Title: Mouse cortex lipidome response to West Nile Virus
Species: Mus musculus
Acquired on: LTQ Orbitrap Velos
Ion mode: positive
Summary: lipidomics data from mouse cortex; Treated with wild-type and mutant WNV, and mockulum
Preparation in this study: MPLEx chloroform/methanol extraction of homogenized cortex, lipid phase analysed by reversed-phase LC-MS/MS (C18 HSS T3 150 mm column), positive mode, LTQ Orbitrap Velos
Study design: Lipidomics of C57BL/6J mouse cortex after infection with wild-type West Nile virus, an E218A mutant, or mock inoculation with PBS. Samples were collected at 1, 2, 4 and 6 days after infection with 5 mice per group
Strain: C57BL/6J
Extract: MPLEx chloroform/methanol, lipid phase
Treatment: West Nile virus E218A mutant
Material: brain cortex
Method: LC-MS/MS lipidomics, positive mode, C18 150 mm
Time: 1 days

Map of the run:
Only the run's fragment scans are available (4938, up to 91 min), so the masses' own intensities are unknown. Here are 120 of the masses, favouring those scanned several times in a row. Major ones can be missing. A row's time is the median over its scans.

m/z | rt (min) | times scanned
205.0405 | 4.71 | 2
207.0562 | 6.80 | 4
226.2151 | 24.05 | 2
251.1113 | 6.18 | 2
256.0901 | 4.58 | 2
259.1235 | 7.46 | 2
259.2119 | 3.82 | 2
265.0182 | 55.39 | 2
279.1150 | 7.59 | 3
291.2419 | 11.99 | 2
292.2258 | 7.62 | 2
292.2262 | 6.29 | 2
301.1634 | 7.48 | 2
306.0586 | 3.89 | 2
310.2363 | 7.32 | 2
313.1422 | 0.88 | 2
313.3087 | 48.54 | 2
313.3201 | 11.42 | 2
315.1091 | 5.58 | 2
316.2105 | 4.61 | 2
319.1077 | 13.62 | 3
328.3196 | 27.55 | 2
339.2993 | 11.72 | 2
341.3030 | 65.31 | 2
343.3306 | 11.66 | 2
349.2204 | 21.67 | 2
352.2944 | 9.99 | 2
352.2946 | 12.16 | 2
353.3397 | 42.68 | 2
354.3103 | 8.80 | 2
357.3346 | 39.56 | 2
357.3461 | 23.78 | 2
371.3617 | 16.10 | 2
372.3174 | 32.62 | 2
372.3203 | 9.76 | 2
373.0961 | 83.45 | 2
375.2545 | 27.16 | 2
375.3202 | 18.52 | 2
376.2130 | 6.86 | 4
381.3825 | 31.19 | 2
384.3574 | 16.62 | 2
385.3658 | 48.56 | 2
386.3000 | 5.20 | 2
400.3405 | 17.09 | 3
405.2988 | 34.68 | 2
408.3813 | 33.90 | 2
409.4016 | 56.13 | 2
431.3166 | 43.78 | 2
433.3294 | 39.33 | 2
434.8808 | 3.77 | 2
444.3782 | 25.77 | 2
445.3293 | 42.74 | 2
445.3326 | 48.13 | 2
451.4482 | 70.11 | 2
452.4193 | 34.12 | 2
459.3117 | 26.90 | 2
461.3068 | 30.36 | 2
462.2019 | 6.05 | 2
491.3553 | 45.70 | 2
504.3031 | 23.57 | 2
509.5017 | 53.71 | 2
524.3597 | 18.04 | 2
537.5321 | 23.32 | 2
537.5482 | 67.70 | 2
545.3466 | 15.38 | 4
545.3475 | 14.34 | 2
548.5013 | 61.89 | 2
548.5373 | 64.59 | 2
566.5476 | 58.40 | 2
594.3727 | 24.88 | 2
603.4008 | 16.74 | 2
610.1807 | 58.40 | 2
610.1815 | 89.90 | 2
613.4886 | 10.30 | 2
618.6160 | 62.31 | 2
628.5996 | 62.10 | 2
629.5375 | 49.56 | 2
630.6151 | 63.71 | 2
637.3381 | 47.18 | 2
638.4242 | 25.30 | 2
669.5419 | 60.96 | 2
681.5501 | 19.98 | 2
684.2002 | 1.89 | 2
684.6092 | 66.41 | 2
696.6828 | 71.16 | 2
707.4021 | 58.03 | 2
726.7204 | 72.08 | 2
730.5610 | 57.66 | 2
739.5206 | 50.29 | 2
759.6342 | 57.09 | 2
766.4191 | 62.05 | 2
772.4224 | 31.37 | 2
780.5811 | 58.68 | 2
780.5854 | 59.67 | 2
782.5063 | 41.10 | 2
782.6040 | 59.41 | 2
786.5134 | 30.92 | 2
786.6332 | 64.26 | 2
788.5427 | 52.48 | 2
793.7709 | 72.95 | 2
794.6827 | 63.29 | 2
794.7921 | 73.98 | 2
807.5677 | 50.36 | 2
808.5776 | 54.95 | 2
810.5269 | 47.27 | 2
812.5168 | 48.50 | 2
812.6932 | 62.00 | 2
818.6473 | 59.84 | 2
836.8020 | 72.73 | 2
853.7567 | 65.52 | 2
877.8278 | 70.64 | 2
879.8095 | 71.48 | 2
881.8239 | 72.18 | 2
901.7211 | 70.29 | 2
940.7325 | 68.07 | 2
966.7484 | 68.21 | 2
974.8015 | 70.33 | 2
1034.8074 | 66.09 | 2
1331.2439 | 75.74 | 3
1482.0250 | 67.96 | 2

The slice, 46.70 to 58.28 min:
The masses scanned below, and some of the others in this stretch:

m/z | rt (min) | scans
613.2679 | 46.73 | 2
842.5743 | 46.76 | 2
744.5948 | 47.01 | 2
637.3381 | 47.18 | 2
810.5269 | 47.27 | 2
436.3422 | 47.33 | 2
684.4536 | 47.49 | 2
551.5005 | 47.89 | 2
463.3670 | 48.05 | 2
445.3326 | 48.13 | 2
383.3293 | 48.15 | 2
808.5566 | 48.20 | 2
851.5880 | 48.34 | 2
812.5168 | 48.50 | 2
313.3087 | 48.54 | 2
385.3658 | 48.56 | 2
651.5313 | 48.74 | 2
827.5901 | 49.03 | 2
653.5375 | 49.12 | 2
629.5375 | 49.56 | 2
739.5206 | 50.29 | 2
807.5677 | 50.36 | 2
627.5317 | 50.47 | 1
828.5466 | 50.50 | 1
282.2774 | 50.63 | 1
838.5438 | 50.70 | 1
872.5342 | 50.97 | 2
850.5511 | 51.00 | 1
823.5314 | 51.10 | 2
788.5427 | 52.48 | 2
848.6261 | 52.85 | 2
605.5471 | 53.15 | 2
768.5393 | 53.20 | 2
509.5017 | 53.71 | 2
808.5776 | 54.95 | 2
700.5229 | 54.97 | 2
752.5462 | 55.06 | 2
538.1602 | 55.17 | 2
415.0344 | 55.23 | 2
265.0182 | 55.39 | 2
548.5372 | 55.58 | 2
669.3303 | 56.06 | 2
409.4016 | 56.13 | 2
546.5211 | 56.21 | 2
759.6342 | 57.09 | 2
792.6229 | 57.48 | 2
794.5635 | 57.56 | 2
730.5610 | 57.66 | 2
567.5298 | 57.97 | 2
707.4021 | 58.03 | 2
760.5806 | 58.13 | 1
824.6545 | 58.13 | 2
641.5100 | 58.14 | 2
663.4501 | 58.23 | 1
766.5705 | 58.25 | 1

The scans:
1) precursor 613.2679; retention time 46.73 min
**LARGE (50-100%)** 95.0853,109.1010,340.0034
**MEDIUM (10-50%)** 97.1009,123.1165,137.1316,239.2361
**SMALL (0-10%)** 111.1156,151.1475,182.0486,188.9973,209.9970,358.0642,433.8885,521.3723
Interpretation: Fragments with one fitting formula: 151.1475 C11H19+, 137.1316 C10H17+, 123.1165 C9H15+, 109.1010 C8H13+, 97.1009 C7H13+, 95.0853 C7H11+. No formula scored well. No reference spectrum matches.

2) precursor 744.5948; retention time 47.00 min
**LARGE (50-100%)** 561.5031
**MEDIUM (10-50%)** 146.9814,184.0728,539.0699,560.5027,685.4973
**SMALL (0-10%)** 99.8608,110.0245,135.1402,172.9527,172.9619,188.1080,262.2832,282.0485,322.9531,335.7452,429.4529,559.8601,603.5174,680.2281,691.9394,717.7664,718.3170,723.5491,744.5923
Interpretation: Ion formula probably C42H82NO9+. A better scan would help confirm this. Some main peaks are unassigned, so the spectrum may be mixed.

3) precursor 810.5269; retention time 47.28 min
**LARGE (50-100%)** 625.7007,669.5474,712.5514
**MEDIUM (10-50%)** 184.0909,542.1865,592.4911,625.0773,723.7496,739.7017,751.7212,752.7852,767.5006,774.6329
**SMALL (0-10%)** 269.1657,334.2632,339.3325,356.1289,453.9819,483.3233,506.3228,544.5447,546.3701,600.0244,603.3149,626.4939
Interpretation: Ion formula probably C44H77NO10P+. A better scan would help confirm this.

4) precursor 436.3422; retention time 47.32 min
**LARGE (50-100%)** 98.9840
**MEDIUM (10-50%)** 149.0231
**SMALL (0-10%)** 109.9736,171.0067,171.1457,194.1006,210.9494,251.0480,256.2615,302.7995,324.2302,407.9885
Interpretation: Ion formula probably C26H46NO4+. Some main peaks are unassigned, so the spectrum may be mixed.

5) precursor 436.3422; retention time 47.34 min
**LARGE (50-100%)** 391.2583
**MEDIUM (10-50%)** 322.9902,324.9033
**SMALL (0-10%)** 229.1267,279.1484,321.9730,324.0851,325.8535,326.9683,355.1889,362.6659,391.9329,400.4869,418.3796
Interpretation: Ion formula probably C26H46NO4+. A better scan would help confirm this. Some main peaks are unassigned, so the spectrum may be mixed.

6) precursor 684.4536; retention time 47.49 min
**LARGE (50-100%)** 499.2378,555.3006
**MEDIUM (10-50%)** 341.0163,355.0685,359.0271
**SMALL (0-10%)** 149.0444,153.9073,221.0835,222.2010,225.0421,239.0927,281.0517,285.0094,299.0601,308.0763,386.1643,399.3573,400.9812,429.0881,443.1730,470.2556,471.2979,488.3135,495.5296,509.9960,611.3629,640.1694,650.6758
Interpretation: Likely siloxane background ion.

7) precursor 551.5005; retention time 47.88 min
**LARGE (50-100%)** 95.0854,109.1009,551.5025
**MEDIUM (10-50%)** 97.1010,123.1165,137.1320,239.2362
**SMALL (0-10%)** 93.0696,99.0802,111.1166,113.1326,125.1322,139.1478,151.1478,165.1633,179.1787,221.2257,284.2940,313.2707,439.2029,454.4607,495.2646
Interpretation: Ion formula C35H67O4+; adduct and structure open. Class: Glycerolipids.
Assigned peaks: 551.5025 precursor; 239.2362 C16H31O+; 221.2257 C16H29+; 165.1633 C12H21+; 151.1478 C11H19+; 137.1320 C10H17+; 125.1322 C9H17+; 123.1165 C9H15+; 111.1166 C8H15+; 109.1009 C8H13+; 97.1010 C7H13+; 95.0854 C7H11+

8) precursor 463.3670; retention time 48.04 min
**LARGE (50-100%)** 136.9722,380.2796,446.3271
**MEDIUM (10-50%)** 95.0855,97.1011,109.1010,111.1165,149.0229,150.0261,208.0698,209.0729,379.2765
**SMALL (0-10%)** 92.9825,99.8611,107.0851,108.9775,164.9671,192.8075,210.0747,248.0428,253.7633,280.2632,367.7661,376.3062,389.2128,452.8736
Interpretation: Fragments with one fitting formula: 111.1165 C8H15+, 109.1010 C8H13+, 107.0851 C8H11+, 97.1011 C7H13+, 95.0855 C7H11+. No formula scored well. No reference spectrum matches.

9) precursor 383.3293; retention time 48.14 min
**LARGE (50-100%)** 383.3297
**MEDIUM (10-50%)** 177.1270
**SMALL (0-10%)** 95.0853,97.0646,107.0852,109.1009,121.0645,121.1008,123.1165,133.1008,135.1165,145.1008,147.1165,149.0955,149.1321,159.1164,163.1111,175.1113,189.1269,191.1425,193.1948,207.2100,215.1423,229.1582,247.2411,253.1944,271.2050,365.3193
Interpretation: Ion formula C27H43O+; adduct and structure open. Class: Steroids and steroid derivatives.
Assigned peaks: 383.3297 precursor; 365.3193 C27H41+ (loss of H2O); 271.2050 C19H27O+ (loss of C8H16); 253.1944 C19H25+ (loss of C8H18O); 247.2411 C18H31+ (loss of C9H12O); 229.1582 C16H21O+ (loss of C11H22); 215.1423 C15H19O+ (loss of C12H24); 207.2100 C15H27+ (loss of C12H16O); 193.1948 C14H25+ (loss of C13H18O); 191.1425 C13H19O+ (loss of C14H24); 189.1269 C13H17O+ (loss of C14H26); 177.1270 C12H17O+; 175.1113 C12H15O+; 163.1111 C11H15O+; 159.1164 C12H15+; 149.1321 C11H17+; 149.0955 C10H13O+; 147.1165 C11H15+; 145.1008 C11H13+; 135.1165 C10H15+; 133.1008 C10H13+; 123.1165 C9H15+; 121.1008 C9H13+; 121.0645 C8H9O+; 109.1009 C8H13+; 107.0852 C8H11+; 97.0646 C6H9O+; 95.0853 C7H11+

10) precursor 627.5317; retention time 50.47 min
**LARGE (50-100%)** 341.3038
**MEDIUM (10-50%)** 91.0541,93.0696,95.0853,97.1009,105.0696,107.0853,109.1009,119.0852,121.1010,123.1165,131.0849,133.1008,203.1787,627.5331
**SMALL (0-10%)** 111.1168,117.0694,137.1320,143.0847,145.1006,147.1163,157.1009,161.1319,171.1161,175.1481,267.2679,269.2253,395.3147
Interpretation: Ion formula probably C41H71O4+.
Assigned peaks: 627.5331 precursor; 395.3147 C24H43O4+; 341.3038 C21H41O3+; 269.2253 C20H29+; 267.2679 C18H35O+; 203.1787 C15H23+; 175.1481 C13H19+; 171.1161 C13H15+; 161.1319 C12H17+; 157.1009 C12H13+; 147.1163 C11H15+; 145.1006 C11H13+; 143.0847 C11H11+; 137.1320 C10H17+; 133.1008 C10H13+; 131.0849 C10H11+; 123.1165 C9H15+; 121.1010 C9H13+; 119.0852 C9H11+; 117.0694 C9H9+; 111.1168 C8H15+; 109.1009 C8H13+; 107.0853 C8H11+; 105.0696 C8H9+; 97.1009 C7H13+; 95.0853 C7H11+; 93.0696 C7H9+; 91.0541 C7H7+

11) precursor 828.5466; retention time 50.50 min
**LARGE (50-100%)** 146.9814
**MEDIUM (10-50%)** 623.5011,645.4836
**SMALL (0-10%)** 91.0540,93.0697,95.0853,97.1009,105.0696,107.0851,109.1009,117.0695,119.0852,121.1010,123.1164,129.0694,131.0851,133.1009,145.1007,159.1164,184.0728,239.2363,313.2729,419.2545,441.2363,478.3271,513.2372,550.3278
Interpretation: [M+Na]+ of PC 38:6, C46H80NO8P.
Assigned peaks: 441.2363 C21H39NaO6P+; 146.9814 C2H5NaO4P+; 95.0853 C7H11+

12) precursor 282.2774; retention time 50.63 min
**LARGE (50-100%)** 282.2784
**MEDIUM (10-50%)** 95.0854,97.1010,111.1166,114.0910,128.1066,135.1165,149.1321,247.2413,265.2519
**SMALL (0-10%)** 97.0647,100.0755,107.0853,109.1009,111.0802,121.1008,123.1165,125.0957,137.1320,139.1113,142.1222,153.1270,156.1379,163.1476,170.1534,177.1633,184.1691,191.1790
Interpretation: Tentatively the lipid FA 18:1 amide (C18H35NO, [M+H]+).
Assigned peaks: 282.2784 precursor; 265.2519 C18H33O+ (loss of NH3); 247.2413 C18H31+ (loss of H2O + NH3); 184.1691 C11H22NO+ (loss of C7H14); 170.1534 C10H20NO+ (loss of C8H16); 156.1379 C9H18NO+ (loss of C9H18); 153.1270 C10H17O+ (loss of C8H19N); 149.1321 C11H17+; 142.1222 C8H16NO+ (loss of C10H20); 139.1113 C9H15O+ (loss of C9H21N); 137.1320 C10H17+ (loss of C8H19NO); 135.1165 C10H15+; 128.1066 C7H14NO+ (loss of C11H22); 125.0957 C8H13O+ (loss of C10H23N); 123.1165 C9H15+ (loss of C9H21NO); 121.1008 C9H13+; 114.0910 C6H12NO+ (loss of C12H24); 111.1166 C8H15+ (loss of C10H21NO); 111.0802 C7H11O+ (loss of C11H25N); 109.1009 C8H13+ (loss of C10H23NO); 107.0853 C8H11+; 100.0755 C5H10NO+ (loss of C13H26); 97.1010 C7H13+ (loss of C11H23NO); 97.0647 C6H9O+ (loss of C12H27N); 95.0854 C7H11+ (loss of C11H25NO)

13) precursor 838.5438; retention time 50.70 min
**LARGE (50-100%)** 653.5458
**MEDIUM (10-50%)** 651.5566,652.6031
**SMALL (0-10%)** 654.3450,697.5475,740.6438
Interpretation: Ion formula probably C46H79NO10P+. What was isolated is the M+2 isotope of that ion.

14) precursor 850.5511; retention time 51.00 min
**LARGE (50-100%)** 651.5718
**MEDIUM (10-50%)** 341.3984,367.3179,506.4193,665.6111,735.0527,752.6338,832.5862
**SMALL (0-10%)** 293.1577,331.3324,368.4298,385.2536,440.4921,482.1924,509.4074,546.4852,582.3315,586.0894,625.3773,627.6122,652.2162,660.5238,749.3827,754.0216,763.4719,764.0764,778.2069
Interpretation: Ion formula probably C45H82NNaO10P+. This ion alone may not settle the call.
Assigned peaks: 651.5718 C44H75O3+; 509.4074 C29H59NaO3P+; 293.1577 C13H25O7+

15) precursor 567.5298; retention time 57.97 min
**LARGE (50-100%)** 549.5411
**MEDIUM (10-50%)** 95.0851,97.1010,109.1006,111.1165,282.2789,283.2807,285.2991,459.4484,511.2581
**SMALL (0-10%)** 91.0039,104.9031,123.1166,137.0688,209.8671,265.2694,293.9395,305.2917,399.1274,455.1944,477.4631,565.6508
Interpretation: Fragments with one fitting formula: 123.1166 C9H15+, 111.1165 C8H15+, 109.1006 C8H13+, 97.1010 C7H13+, 95.0851 C7H11+. No formula scored well. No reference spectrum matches.

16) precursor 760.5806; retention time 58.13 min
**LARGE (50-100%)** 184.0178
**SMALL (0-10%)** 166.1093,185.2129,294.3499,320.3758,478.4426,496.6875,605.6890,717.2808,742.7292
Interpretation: Ion formula C42H83NO8P+; adduct and structure open. A better scan would help confirm this. Some main peaks are unassigned, so the spectrum may be mixed.

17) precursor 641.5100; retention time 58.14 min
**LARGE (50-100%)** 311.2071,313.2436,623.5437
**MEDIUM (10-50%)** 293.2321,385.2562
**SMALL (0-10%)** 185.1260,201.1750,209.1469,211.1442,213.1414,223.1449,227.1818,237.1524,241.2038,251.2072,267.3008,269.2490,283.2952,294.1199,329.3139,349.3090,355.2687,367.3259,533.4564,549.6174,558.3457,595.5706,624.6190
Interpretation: Ion formula C41H69O5+; adduct and structure open. A better scan would help confirm this. Some main peaks are unassigned, so the spectrum may be mixed.

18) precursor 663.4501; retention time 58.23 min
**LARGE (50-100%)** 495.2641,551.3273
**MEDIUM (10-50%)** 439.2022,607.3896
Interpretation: Likely Tris(2,4-di-tert-butylphenyl)phosphate, CC(C)(C)c1ccc(OP(=O)(Oc2ccc(C(C)(C)C)cc2C(C)(C)C)Oc2ccc(C(C)(C)C)cc2C(C)(C)C)c(C(C)(C)C)c1 (C42H63O4P, [M+H]+). Class: Organic phosphoric acids and derivatives.
Chance of each structure for C42H63O4P [M+H]+: Tris(2,4-di-tert-butylphenyl)phosphate, CC(C)(C)c1ccc(OP(=O)(Oc2ccc(C(C)(C)C)cc2C(C)(C)C)Oc2ccc(C(C)(C)C)cc2C(C)(C)C)c(C(C)(C)C)c1 0.80; tris(3,5-ditert-butylphenyl) phosphate, CC(C)(C)c1cc(OP(=O)(Oc2cc(C(C)(C)C)cc(C(C)(C)C)c2)Oc2cc(C(C)(C)C)cc(C(C)(C)C)c2)cc(C(C)(C)C)c1 0.04; something else 0.16
Assigned peaks: 607.3896 C38H56O4P+ (loss of C4H8); 551.3273 C34H48O4P+ (loss of C8H16); 495.2641 C30H40O4P+ (loss of C12H24); 439.2022 C26H32O4P+

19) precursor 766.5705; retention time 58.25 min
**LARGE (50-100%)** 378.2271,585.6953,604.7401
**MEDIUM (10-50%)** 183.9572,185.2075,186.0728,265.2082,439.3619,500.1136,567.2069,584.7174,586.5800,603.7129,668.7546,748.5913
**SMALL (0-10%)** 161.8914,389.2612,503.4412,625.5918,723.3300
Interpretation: Ion formula probably C44H81NO7P+. A better scan would help confirm this.

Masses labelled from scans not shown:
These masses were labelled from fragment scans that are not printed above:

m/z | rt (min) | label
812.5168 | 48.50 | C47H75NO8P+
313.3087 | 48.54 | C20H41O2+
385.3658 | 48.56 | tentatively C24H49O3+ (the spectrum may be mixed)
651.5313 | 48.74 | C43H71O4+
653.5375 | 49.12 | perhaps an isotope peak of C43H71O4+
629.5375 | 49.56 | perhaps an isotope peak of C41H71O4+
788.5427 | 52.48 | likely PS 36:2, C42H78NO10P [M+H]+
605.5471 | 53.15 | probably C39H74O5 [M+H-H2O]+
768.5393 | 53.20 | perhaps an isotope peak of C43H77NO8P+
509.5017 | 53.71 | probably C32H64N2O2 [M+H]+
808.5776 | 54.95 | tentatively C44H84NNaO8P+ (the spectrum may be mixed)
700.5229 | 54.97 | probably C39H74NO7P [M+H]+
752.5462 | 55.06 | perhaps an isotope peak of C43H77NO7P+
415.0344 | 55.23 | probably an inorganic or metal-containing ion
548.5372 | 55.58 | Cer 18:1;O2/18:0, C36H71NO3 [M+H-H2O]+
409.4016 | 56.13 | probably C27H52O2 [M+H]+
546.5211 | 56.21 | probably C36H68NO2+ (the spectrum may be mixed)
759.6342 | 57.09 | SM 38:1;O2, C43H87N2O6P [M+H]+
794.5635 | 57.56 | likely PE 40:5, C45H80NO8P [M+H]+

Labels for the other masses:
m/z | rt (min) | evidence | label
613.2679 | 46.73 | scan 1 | unknown
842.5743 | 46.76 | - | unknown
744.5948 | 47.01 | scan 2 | tentatively C42H82NO9+ (the spectrum may be mixed)
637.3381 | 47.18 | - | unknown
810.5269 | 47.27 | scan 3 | tentatively C44H77NO10P+
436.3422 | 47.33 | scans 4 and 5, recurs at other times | tentatively C26H46NO4+ (the spectrum may be mixed) (perhaps background, or a peak's tail)
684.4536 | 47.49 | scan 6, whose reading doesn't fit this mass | unknown
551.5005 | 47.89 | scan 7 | C35H67O4+
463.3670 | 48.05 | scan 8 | unknown
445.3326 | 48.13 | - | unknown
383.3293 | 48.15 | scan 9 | C27H43O+
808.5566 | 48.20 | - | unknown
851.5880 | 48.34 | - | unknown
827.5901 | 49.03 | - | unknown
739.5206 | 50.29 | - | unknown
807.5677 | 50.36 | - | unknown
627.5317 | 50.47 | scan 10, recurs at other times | tentatively C41H71O4+ (perhaps background, or a peak's tail)
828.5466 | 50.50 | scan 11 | PC 38:6, C46H80NO8P [M+Na]+
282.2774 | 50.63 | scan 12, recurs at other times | tentatively FA 18:1 amide, C18H35NO [M+H]+, usually a lab contaminant (perhaps background, or a peak's tail)
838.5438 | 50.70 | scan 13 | perhaps an isotope peak of C46H79NO10P+
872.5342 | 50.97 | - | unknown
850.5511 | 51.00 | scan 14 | tentatively C45H82NNaO10P+
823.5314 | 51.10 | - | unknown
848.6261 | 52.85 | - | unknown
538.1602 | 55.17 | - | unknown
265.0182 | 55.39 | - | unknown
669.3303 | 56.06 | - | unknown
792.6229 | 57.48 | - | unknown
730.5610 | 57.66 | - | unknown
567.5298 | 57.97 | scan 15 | unknown
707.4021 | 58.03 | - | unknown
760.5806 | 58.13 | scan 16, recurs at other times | probably C42H83NO8P+ (the spectrum may be mixed) (perhaps background, or a peak's tail)
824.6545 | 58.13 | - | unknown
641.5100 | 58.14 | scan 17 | probably C41H69O5+ (the spectrum may be mixed)
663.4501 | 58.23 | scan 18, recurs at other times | likely Tris(2,4-di-tert-butylphenyl)phosphate, C42H63O4P [M+H]+, usually a lab contaminant (perhaps background, or a peak's tail)
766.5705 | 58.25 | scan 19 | tentatively C44H81NO7P+